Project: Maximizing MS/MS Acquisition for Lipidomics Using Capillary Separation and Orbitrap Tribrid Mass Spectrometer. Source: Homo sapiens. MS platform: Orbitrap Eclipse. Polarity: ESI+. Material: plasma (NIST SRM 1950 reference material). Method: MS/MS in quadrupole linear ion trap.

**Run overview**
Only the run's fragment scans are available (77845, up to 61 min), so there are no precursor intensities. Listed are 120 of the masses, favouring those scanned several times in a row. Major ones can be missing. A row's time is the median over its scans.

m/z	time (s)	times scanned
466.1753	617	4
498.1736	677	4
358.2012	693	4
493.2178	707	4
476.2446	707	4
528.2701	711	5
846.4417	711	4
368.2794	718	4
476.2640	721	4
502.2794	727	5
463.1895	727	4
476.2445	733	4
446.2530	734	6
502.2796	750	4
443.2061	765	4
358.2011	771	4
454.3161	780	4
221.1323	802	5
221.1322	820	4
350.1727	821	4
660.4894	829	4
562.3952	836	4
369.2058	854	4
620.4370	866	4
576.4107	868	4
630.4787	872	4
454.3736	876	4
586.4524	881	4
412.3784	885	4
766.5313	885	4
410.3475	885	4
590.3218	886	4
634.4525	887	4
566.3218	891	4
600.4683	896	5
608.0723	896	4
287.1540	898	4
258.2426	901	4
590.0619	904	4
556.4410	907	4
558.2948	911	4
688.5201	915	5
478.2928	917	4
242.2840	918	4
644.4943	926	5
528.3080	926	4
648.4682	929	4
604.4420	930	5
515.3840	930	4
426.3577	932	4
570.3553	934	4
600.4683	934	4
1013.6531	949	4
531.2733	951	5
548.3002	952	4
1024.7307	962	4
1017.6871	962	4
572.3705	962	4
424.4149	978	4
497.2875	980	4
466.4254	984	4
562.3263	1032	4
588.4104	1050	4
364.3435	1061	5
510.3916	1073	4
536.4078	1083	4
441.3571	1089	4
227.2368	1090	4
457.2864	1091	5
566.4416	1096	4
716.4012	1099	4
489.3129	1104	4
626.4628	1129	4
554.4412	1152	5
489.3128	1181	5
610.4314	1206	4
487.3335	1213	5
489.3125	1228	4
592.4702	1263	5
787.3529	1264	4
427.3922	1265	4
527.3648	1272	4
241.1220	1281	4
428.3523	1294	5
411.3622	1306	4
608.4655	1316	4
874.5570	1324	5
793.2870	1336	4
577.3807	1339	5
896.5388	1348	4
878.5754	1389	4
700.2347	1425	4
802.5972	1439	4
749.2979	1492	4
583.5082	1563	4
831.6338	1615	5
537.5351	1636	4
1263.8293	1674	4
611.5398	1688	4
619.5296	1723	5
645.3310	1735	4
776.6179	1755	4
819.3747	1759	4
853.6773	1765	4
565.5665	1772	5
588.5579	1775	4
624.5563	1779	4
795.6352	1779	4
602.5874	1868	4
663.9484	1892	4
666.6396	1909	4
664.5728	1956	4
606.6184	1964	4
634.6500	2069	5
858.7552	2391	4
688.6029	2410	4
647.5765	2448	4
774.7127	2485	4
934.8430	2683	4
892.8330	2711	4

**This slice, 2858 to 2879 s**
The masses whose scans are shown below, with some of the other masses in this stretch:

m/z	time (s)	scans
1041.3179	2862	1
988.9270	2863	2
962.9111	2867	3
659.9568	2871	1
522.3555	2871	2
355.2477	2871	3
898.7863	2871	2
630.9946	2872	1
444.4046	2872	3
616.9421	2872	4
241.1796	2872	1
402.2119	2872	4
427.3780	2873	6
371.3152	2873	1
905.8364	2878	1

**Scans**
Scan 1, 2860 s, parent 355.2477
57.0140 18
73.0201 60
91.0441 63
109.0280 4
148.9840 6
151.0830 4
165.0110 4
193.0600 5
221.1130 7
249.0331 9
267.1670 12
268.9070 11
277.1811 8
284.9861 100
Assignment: Best ion formula, uncertain: C20H35O5+. Another ion of the same compound would help confirm this. Some main peaks are unassigned, so the spectrum may be mixed.

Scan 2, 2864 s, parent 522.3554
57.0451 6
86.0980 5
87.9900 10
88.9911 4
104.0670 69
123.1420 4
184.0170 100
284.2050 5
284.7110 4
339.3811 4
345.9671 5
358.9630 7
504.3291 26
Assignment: The ion is C26H53NO7P+. This scan alone may not settle the call.

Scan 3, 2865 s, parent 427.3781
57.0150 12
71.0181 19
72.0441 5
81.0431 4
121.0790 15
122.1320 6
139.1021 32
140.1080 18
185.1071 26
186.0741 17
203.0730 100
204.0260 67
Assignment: The ion is C26H51O4+. This scan alone may not settle the call. Some main peaks are unassigned, so the spectrum may be mixed.

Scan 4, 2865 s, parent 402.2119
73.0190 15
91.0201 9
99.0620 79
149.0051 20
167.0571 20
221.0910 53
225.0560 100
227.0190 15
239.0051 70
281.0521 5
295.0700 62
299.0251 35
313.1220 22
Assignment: Reads as siloxane background ion. This scan alone may not settle the call. Estimated probability 0.93.

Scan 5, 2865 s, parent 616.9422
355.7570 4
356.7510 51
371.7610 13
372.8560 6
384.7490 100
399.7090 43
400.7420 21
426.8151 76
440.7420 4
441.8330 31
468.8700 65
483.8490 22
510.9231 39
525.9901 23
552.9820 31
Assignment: Reads as inorganic or metal-containing ion. Estimated probability 0.65.

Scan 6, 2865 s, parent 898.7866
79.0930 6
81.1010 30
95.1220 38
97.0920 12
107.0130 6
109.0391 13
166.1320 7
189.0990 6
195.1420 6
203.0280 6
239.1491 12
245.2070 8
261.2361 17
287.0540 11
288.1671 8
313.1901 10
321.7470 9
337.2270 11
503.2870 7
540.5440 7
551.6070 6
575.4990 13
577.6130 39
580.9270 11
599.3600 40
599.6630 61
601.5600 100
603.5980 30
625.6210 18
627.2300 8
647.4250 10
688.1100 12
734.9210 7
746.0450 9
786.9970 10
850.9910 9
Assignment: Best ion formula, uncertain: C57H104NO6+.

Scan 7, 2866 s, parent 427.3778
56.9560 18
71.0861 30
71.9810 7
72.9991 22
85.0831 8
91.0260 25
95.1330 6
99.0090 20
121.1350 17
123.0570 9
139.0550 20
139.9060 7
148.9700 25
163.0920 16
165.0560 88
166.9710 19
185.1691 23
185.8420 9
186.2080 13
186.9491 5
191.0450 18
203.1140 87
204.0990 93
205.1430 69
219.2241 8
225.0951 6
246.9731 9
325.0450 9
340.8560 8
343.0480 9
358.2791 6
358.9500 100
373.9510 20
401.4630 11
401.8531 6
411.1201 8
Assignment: The ion is C26H51O4+. This scan alone may not settle the call. Some main peaks are unassigned, so the spectrum may be mixed.

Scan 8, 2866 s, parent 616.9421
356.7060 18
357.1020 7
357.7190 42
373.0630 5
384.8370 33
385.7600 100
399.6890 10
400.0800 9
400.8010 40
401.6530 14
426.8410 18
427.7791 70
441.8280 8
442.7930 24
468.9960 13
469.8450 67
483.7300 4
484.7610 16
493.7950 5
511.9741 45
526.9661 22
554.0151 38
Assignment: Reads as inorganic or metal-containing ion. Estimated probability 0.65.

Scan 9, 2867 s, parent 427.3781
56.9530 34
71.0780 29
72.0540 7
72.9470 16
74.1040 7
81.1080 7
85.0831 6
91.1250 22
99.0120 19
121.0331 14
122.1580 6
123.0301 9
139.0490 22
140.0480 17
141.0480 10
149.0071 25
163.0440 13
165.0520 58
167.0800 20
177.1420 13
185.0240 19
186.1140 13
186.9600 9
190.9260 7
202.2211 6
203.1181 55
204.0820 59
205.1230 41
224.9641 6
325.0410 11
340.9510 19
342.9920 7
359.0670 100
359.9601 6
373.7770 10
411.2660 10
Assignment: The ion is C26H51O4+. This scan alone may not settle the call. Some main peaks are unassigned, so the spectrum may be mixed.

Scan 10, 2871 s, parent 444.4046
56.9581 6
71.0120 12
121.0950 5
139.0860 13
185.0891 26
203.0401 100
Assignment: The ion is C26H54NO4+. This scan alone may not settle the call. Some main peaks are unassigned, so the spectrum may be mixed.

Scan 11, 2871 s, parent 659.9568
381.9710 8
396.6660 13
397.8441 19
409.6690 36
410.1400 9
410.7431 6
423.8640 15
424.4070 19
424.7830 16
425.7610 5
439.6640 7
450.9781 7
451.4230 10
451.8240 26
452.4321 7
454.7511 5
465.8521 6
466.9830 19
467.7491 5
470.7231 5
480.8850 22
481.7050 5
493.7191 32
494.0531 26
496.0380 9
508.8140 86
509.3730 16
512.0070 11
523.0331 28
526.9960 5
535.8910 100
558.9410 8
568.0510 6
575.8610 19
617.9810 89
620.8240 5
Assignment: Reads as inorganic or metal-containing ion. Estimated probability 0.65.

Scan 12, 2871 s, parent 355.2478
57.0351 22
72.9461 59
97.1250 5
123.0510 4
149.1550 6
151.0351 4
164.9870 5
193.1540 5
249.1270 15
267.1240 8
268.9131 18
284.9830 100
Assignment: Best ion formula, uncertain: C20H35O5+. Another ion of the same compound would help confirm this. Some main peaks are unassigned, so the spectrum may be mixed.

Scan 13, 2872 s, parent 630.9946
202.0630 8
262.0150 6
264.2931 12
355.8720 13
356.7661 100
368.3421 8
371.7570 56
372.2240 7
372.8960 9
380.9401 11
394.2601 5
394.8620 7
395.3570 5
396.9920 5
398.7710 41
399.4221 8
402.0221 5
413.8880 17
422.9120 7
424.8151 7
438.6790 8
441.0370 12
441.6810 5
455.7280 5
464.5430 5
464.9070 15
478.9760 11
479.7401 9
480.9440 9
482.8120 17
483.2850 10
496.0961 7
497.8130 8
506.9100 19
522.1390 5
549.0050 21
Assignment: Reads as inorganic or metal-containing ion. Estimated probability 0.65.

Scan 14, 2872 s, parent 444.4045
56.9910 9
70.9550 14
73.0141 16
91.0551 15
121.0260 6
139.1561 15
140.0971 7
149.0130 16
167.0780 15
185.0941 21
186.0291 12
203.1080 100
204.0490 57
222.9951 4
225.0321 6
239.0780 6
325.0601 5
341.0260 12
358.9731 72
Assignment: Best ion formula, uncertain: C26H54NO4+. Some main peaks are unassigned, so the spectrum may be mixed.

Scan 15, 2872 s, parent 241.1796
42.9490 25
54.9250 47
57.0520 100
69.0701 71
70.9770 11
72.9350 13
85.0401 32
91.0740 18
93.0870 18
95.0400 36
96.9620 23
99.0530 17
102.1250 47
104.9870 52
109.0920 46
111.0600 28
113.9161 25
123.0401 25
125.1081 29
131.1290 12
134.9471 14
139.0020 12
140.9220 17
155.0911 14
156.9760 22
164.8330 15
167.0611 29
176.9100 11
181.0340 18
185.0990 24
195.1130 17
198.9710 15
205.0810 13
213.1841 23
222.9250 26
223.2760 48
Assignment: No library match. Formula: undetermined. Mass differences fit CO to 213.1841.

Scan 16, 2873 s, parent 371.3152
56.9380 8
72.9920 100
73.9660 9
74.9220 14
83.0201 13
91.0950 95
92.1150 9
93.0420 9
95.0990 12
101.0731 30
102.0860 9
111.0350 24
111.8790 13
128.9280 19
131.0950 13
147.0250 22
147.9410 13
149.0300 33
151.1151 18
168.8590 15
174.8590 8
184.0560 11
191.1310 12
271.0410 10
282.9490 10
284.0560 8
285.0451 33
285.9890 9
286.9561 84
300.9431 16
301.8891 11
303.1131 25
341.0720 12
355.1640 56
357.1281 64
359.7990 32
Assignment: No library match. Formula: undetermined.

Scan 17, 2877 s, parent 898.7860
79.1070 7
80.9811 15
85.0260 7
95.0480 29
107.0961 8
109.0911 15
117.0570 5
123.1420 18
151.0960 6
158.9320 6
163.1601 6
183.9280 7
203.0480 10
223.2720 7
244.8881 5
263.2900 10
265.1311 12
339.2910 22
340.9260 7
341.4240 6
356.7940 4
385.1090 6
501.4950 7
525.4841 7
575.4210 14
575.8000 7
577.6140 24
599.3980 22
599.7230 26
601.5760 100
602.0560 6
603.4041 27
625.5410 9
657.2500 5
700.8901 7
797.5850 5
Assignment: The ion is C57H104NO6+. Estimated probability 0.93. Class: Glycerolipids.

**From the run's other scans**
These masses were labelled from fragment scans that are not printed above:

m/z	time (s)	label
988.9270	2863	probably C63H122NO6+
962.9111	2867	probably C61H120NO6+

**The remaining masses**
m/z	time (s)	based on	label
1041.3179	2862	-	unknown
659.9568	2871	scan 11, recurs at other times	probably an inorganic or metal-containing ion (perhaps background, or a peak's tail)
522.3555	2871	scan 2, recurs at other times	probably C26H53NO7P+ (perhaps background, or a peak's tail)
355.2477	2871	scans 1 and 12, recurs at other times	tentatively C20H35O5+ (the spectrum may be mixed) (perhaps background, or a peak's tail)
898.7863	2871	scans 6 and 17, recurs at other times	tentatively C57H104NO6+ (perhaps background, or a peak's tail)
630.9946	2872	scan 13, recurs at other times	probably an inorganic or metal-containing ion (perhaps background, or a peak's tail)
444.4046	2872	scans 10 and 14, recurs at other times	probably C26H54NO4+ (the spectrum may be mixed) (perhaps background, or a peak's tail)
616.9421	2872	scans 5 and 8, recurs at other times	probably an inorganic or metal-containing ion (perhaps background, or a peak's tail)
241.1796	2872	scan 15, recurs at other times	unknown (perhaps background, or a peak's tail)
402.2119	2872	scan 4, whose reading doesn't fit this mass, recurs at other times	unknown (perhaps background, or a peak's tail)
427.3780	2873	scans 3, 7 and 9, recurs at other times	probably C26H51O4+ (the spectrum may be mixed) (perhaps background, or a peak's tail)
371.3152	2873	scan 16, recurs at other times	unknown (perhaps background, or a peak's tail)
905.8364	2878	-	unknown